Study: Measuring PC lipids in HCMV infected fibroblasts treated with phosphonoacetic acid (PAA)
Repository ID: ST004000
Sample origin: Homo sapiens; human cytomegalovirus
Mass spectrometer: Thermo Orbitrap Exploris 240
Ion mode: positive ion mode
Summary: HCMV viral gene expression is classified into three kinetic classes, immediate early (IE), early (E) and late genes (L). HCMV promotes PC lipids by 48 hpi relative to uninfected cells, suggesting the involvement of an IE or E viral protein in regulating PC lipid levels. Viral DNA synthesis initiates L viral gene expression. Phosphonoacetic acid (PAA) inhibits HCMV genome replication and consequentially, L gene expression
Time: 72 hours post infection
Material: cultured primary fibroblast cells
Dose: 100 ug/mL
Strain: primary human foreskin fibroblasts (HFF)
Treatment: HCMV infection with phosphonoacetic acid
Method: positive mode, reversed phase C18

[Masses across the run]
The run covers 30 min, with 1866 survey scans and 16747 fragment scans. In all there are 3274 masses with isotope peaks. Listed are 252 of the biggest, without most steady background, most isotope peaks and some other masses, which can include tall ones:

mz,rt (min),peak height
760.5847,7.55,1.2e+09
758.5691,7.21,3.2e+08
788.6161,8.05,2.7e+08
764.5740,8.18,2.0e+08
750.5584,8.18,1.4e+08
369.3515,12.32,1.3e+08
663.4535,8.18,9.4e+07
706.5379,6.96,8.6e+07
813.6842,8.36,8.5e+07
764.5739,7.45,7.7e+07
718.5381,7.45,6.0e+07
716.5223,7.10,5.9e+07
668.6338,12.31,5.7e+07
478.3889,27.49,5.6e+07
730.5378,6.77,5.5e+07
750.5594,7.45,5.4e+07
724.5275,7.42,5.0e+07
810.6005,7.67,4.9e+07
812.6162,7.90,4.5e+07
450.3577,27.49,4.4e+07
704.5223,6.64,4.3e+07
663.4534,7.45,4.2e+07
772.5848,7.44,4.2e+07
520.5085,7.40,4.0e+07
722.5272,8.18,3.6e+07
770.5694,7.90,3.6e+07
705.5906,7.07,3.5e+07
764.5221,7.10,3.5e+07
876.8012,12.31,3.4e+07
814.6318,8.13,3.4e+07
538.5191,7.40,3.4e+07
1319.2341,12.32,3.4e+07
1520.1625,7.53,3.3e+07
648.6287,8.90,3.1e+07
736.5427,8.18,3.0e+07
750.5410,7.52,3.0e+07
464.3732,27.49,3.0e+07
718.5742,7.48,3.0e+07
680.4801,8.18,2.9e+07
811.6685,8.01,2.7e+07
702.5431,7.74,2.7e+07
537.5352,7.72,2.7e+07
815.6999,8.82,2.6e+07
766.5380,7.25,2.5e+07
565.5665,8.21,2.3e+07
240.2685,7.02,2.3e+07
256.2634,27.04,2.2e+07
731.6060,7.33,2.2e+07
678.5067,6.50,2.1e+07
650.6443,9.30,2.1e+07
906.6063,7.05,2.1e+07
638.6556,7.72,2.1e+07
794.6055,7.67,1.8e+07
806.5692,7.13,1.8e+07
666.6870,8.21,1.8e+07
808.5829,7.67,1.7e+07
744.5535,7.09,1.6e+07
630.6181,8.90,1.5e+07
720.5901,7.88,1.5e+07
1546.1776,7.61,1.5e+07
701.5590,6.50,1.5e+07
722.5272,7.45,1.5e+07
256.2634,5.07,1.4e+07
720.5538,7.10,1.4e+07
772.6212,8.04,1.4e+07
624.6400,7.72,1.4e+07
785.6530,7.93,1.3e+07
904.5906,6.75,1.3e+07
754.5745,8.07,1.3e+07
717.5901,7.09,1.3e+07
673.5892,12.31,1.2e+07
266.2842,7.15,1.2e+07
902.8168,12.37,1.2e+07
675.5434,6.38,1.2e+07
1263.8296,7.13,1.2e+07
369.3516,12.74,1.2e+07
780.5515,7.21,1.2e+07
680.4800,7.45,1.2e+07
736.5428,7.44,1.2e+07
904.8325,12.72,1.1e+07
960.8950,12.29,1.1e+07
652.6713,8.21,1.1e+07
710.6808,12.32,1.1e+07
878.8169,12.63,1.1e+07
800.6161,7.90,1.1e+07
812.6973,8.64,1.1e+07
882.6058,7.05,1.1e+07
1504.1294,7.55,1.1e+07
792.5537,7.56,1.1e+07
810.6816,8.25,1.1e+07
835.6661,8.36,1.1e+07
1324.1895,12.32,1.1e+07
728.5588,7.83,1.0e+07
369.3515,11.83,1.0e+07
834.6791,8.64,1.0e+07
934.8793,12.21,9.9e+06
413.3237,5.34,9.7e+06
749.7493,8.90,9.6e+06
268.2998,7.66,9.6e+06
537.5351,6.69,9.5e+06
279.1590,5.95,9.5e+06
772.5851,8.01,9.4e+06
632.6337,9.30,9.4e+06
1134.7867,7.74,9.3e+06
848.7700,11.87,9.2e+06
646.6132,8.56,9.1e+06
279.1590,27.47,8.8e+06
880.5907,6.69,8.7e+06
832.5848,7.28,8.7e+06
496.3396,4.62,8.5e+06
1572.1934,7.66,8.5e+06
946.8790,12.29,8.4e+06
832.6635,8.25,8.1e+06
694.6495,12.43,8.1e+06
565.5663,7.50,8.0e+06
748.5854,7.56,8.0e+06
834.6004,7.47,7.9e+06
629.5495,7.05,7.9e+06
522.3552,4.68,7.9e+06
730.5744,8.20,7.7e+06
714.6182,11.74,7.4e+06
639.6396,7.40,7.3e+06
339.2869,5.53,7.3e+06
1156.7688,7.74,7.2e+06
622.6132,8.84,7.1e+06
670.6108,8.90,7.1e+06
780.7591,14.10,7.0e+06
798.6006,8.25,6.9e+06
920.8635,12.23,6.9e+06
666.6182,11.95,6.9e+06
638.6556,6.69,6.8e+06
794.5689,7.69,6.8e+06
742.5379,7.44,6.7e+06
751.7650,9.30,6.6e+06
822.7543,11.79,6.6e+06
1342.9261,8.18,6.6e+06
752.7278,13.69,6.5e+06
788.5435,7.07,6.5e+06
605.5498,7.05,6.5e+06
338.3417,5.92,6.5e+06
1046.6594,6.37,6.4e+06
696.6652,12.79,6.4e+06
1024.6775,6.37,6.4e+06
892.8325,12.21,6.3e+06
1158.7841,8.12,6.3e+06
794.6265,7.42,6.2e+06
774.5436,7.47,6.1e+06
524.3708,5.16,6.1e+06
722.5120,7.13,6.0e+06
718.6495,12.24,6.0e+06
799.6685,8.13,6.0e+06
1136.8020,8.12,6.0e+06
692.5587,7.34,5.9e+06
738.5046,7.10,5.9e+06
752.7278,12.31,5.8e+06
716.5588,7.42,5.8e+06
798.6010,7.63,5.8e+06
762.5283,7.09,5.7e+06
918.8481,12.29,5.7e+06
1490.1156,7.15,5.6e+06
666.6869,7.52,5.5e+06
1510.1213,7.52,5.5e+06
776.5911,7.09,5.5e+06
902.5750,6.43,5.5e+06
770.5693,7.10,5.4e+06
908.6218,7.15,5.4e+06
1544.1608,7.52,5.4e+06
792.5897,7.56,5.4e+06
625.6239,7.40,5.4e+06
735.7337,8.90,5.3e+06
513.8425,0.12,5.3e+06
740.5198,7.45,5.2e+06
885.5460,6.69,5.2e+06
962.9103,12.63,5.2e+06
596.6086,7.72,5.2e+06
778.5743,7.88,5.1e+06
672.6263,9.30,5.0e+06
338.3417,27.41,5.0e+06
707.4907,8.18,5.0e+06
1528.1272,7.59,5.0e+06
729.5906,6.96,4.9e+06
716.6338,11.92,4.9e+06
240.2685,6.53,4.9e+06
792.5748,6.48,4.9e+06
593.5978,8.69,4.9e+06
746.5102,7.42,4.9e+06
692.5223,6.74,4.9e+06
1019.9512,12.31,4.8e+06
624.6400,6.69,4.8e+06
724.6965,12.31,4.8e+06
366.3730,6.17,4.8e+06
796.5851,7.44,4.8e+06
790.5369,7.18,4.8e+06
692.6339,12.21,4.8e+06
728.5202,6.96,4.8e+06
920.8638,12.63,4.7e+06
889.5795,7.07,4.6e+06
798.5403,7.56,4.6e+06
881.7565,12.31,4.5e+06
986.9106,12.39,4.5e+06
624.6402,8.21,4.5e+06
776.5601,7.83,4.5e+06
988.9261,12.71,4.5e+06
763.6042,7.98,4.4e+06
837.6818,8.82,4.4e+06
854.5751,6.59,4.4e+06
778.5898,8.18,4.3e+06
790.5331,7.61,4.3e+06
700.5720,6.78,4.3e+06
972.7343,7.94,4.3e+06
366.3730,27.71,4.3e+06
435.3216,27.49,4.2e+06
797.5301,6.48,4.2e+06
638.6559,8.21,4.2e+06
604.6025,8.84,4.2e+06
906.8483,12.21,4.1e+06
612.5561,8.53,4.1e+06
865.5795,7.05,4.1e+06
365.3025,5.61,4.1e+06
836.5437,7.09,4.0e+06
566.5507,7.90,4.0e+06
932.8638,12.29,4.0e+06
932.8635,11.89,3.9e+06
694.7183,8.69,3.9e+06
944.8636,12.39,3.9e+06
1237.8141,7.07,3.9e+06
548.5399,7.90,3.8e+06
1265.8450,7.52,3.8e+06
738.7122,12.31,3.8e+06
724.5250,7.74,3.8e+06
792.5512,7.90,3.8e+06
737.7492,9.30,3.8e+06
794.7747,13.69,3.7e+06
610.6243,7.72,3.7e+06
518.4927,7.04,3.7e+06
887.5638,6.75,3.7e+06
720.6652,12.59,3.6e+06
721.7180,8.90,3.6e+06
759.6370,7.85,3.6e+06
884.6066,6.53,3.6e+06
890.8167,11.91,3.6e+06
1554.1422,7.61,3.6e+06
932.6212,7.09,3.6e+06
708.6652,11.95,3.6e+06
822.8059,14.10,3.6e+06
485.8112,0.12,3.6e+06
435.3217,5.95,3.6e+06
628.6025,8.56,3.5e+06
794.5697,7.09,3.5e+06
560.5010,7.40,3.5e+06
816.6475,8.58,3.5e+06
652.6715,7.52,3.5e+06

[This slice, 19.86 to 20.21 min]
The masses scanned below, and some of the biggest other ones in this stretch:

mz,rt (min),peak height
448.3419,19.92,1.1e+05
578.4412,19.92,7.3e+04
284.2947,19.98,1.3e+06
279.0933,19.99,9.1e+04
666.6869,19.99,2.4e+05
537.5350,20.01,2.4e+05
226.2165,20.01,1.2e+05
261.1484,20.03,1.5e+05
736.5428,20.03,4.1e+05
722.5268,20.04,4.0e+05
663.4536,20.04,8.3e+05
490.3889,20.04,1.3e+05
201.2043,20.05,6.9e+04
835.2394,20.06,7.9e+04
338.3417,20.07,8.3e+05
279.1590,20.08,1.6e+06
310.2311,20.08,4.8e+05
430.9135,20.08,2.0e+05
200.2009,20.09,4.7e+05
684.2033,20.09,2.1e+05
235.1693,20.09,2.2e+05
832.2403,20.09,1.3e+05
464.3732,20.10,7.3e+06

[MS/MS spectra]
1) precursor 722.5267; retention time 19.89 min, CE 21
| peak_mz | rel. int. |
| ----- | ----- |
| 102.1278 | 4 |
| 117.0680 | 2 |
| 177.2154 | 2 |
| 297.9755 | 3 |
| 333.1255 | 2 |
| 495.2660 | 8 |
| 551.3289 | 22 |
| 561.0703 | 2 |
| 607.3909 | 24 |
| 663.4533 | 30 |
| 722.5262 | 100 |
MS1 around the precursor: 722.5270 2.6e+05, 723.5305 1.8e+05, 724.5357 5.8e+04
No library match. Formula candidates: C45H73NO4P+ 0.29. Losses from the precursor: C3H9N to 663.4533.

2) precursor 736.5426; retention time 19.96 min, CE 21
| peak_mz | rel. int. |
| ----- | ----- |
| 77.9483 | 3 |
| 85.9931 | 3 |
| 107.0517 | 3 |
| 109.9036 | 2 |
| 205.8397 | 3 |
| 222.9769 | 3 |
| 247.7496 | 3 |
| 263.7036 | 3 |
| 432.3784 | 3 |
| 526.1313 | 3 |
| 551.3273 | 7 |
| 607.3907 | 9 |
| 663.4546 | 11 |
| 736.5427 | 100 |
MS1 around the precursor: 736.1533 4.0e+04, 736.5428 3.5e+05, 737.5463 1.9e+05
Tentative composition C51H71NNaO+. This scan alone may not settle the call.

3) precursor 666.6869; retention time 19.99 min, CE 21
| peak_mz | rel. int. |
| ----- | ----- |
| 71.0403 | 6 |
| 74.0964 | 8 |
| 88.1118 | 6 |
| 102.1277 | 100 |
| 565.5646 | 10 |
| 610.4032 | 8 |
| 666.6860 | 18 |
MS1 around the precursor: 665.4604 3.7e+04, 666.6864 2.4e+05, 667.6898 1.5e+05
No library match. Formula candidates: C42H88N3O2+ 0.28.

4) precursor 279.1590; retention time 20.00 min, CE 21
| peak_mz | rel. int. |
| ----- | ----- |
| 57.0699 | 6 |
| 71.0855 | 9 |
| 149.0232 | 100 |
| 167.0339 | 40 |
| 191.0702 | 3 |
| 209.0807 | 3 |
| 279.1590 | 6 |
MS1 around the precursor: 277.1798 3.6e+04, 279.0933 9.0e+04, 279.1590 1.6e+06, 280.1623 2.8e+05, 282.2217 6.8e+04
[M+H]+ of C16H22O4; best candidate, uncertain: MEHP, CCCCC(CC)COC(=O)c1ccccc1C(=O)O. Likely class: Benzene and substituted derivatives.
Peak formulas, by exact mass: m/z 279.1590 precursor; m/z 167.0339 C8H7O4+; m/z 149.0232 C8H5O3+; m/z 71.0855 C5H11+; m/z 57.0699 C4H9+
Ranked candidates for C16H22O4 [M+H]+: MEHP, CCCCC(CC)COC(=O)c1ccccc1C(=O)O, p=0.67; Octyl hydrogen phthalate, CCCCCCCCOC(=O)c1ccccc1C(=O)O, p=0.04; other, p=0.29

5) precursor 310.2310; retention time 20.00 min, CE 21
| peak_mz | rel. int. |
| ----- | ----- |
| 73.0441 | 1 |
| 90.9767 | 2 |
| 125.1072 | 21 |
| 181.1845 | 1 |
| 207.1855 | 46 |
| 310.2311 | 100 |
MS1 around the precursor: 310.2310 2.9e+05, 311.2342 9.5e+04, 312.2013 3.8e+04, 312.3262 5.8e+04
Tentative composition C17H32N3S+.
Peak formulas, by exact mass: m/z 310.2311 precursor; m/z 207.1855 C13H23N2+; m/z 125.1072 C7H13N2+
Ranked candidates for C17H31N3S [M+H]+: N,N'-dicyclohexylthiomorpholine-4-carboximidamide, C1CCC(N=C(NC2CCCCC2)N2CCSCC2)CC1, p=0.46; other, p=0.54

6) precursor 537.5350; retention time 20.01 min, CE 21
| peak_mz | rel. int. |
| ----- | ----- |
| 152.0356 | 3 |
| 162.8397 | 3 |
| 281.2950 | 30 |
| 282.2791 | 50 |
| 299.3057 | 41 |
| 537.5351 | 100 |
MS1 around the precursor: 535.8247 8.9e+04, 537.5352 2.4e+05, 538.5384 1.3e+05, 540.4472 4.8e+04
[M+H]+ of C34H68N2O2; a weak lead is N-[2-(hexadecanoylamino)ethyl]hexadecanamide, CCCCCCCCCCCCCCCC(=O)NCCNC(=O)CCCCCCCCCCCCCCC or something close to it. Likely class: Fatty Acyls.
Peak formulas, by exact mass: m/z 537.5351 precursor; m/z 299.3057 C18H39N2O+; m/z 282.2791 C18H36NO+; m/z 281.2950 C18H37N2+
Ranked candidates for C34H68N2O2 [M+H]+: N-[2-(hexadecanoylamino)ethyl]hexadecanamide, CCCCCCCCCCCCCCCC(=O)NCCNC(=O)CCCCCCCCCCCCCCC, p=0.43; other, p=0.57

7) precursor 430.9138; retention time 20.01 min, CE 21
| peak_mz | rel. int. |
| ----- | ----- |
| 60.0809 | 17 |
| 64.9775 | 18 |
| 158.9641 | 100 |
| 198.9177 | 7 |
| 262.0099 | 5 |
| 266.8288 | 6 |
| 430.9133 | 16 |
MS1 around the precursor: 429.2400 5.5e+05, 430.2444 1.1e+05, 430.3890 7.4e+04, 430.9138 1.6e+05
Reads as salt cluster ion. This scan alone may not settle the call. The spectrum may be mixed.

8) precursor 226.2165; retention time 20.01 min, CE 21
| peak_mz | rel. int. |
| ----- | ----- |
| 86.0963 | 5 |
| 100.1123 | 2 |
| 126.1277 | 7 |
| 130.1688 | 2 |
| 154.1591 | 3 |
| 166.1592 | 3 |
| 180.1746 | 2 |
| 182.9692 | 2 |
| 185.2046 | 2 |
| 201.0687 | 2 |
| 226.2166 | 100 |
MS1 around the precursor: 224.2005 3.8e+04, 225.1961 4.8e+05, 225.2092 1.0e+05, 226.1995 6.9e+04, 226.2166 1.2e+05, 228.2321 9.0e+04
Tentative composition C14H28NO+.
Peak formulas, by exact mass: m/z 226.2166 precursor; m/z 180.1746 C12H22N+ (C2H6O lost); m/z 166.1592 C11H20N+ (C3H8O lost); m/z 154.1591 C10H20N+ (C4H8O lost); m/z 126.1277 C8H16N+; m/z 100.1123 C6H14N+; m/z 86.0963 C5H12N+

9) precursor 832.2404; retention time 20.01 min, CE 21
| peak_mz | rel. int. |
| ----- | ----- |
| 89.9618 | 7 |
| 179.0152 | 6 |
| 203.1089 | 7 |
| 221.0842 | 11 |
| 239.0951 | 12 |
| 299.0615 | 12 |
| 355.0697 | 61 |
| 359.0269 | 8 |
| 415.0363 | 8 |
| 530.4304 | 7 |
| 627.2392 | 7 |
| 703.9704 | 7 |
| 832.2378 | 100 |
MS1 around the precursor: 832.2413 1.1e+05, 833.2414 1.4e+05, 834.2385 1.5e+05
Reads as siloxane background ion.

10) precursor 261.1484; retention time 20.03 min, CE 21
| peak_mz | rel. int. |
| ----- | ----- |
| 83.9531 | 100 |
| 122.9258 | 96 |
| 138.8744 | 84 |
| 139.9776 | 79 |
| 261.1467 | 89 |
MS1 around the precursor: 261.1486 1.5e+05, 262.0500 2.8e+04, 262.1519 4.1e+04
Ion formula C16H21O3+; adduct and structure open. This ion alone may not settle the call.

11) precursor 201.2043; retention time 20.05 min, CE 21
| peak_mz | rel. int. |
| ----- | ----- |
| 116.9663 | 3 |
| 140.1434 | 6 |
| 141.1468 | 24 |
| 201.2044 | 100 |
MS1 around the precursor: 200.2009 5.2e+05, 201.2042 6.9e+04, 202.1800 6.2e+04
Ion formula C12H26NO+; adduct and structure open. The selected precursor is its M+1 isotope peak.

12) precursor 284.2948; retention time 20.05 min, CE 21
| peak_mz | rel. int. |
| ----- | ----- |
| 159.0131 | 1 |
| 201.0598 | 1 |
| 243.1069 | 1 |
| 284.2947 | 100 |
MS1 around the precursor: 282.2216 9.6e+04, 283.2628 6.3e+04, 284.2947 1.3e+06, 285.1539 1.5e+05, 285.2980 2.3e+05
Ion formula C18H38NO+; adduct and structure open. May be an in-source fragment.

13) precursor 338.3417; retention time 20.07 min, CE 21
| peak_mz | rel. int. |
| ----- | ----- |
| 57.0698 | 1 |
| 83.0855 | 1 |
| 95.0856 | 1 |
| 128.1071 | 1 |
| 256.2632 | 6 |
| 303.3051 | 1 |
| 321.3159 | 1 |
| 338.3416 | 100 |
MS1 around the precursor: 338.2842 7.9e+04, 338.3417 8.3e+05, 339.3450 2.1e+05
Ion C22H44NO+, likely [M+H]+ of C22H43NO; structure open.
Peak formulas, by exact mass: m/z 338.3416 precursor; m/z 321.3159 C22H41O+ (NH3 lost); m/z 303.3051 C22H39+ (H2O + NH3 lost); m/z 256.2632 C16H34NO+ (C6H10 lost); m/z 128.1071 C7H14NO+; m/z 95.0856 C7H11+; m/z 83.0855 C6H11+; m/z 57.0698 C4H9+
Ranked candidates for C22H43NO [M+H]+: N-cyclohexylhexadecanamide, CCCCCCCCCCCCCCCC(=O)NC1CCCCC1, p=0.11; other, p=0.89

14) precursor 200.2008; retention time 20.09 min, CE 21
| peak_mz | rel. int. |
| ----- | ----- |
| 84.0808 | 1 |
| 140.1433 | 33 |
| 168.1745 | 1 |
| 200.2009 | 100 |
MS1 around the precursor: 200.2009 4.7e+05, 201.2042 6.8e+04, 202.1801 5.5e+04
Ion C12H26NO+, likely [M+H]+ of C12H25NO; structure open.
Peak formulas, by exact mass: m/z 200.2009 precursor; m/z 140.1433 C9H18N+ (C3H8O lost)

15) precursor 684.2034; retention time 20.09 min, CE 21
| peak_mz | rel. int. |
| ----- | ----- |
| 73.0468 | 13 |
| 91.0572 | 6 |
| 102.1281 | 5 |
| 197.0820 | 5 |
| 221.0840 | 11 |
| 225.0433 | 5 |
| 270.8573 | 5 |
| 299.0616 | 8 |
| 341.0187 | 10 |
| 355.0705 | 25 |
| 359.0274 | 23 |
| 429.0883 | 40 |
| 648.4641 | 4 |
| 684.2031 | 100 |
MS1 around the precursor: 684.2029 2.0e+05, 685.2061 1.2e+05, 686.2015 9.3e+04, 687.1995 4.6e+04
Reads as siloxane background ion.

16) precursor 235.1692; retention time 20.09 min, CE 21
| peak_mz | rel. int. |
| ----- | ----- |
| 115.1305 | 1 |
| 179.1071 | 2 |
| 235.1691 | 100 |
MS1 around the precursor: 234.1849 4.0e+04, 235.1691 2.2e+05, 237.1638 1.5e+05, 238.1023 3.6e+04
Ion C15H23O2+, likely [M+H]+ of C15H22O2; structure open. This scan alone may not settle the call.
Peak formulas, by exact mass: m/z 235.1691 precursor; m/z 179.1071 C11H15O2+ (C4H8 lost)
Ranked candidates for C15H22O2 [M+H]+: 3,5-Ditert-butyl-4-hydroxybenzaldehyde, CC(C)(C)c1cc(C=O)cc(C(C)(C)C)c1O, p=0.32; 3,5-Di-tert-butylsalicylaldehyde, CC(C)(C)c1cc(C=O)c(O)c(C(C)(C)C)c1, p=0.10; other, p=0.58

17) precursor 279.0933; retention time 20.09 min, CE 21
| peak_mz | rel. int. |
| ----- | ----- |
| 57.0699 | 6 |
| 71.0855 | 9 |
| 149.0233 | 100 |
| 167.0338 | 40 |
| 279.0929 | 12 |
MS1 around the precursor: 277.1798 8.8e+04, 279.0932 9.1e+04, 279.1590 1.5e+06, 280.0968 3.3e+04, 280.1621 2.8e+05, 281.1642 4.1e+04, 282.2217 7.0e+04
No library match. No confident formula. The spectrum may be mixed.

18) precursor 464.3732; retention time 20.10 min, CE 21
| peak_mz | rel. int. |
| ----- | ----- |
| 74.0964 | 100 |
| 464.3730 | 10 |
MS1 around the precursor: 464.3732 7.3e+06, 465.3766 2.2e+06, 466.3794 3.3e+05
Tentative composition C28H50NO4+.
Peak formulas, by exact mass: m/z 464.3730 precursor; m/z 74.0964 C4H12N+

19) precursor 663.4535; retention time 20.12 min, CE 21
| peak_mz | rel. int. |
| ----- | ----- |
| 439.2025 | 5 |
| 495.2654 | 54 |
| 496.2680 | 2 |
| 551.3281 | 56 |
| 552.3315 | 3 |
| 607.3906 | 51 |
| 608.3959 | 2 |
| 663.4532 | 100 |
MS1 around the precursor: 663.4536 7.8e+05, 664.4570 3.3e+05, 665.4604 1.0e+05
Likely Tris(2,4-di-tert-butylphenyl)phosphate, CC(C)(C)c1ccc(OP(=O)(Oc2ccc(C(C)(C)C)cc2C(C)(C)C)Oc2ccc(C(C)(C)C)cc2C(C)(C)C)c(C(C)(C)C)c1 (C42H63O4P, [M+H]+). Likely class: Organic phosphoric acids and derivatives.
Peak formulas, by exact mass: m/z 663.4532 precursor; m/z 607.3906 C38H56O4P+ (C4H8 lost); m/z 551.3281 C34H48O4P+; m/z 495.2654 C30H40O4P+; m/z 439.2025 C26H32O4P+
Ranked candidates for C42H63O4P [M+H]+: Tris(2,4-di-tert-butylphenyl)phosphate, CC(C)(C)c1ccc(OP(=O)(Oc2ccc(C(C)(C)C)cc2C(C)(C)C)Oc2ccc(C(C)(C)C)cc2C(C)(C)C)c(C(C)(C)C)c1, p=0.81; other, p=0.19

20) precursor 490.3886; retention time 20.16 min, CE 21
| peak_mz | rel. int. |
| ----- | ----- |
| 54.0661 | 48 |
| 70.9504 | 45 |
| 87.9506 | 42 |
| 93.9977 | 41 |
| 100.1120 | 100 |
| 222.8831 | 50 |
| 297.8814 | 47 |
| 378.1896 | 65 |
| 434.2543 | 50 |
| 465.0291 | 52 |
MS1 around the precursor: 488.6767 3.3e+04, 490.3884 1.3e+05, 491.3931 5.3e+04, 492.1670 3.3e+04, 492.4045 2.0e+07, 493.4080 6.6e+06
Tentative composition C30H52NO4+. Some main peaks are unassigned, so the spectrum may be mixed.

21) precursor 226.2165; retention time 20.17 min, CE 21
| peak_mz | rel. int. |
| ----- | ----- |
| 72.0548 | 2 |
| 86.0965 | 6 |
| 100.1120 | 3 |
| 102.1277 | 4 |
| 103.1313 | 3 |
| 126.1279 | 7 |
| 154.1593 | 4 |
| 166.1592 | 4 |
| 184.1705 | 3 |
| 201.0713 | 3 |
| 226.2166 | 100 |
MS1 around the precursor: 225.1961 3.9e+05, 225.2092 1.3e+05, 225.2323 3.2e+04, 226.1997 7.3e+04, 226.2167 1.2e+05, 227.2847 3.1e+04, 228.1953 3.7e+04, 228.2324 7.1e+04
Tentative composition C14H28NO+.
Peak formulas, by exact mass: m/z 226.2166 precursor; m/z 184.1705 C11H22NO+ (C3H6 lost); m/z 166.1592 C11H20N+ (C3H8O lost); m/z 154.1593 C10H20N+ (C4H8O lost); m/z 126.1279 C8H16N+; m/z 102.1277 C6H16N+; m/z 100.1120 C6H14N+; m/z 86.0965 C5H12N+

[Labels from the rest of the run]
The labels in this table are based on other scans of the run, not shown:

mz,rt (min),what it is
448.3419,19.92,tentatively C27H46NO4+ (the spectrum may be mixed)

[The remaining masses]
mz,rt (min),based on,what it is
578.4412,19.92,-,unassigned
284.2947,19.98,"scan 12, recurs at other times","probably C18H38NO+ (perhaps background, or a peak's tail)"
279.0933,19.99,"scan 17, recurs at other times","unassigned (perhaps background, or a peak's tail)"
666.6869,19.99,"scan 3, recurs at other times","unassigned (perhaps background, or a peak's tail)"
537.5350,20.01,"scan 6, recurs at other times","tentatively N-[2-(hexadecanoylamino)ethyl]hexadecanamide or an isomer, C34H68N2O2 [M+H]+, usually a lab contaminant (perhaps background, or a peak's tail)"
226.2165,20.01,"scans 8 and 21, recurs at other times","tentatively C14H28NO+ (perhaps background, or a peak's tail)"
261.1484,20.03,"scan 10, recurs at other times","probably C16H21O3+ (perhaps background, or a peak's tail)"
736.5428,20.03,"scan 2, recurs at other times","tentatively C51H71NNaO+ (perhaps background, or a peak's tail)"
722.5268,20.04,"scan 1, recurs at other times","unassigned (perhaps background, or a peak's tail)"
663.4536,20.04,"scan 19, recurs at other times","likely Tris(2,4-di-tert-butylphenyl)phosphate, C42H63O4P [M+H]+, usually a lab contaminant (perhaps background, or a peak's tail)"
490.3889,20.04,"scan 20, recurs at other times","tentatively C30H52NO4+ (the spectrum may be mixed) (perhaps background, or a peak's tail)"
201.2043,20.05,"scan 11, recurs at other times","perhaps an isotope peak of C12H26NO+ (perhaps background, or a peak's tail)"
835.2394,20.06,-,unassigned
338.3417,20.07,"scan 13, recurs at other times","probably C22H43NO [M+H]+ (perhaps background, or a peak's tail)"
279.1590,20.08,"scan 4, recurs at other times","tentatively MEHP, C16H22O4 [M+H]+, usually a lab contaminant (perhaps background, or a peak's tail)"
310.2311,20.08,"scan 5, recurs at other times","tentatively C17H32N3S+ (perhaps background, or a peak's tail)"
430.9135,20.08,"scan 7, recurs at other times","probably a salt cluster ion (perhaps background, or a peak's tail)"
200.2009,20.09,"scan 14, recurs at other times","probably C12H25NO [M+H]+ (perhaps background, or a peak's tail)"
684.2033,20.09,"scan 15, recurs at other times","probably a siloxane background ion (perhaps background, or a peak's tail)"
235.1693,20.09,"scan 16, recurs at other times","probably C15H22O2 [M+H]+ (perhaps background, or a peak's tail)"
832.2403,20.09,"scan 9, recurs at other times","probably a siloxane background ion (perhaps background, or a peak's tail)"
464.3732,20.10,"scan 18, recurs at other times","tentatively C28H50NO4+ (perhaps background, or a peak's tail)"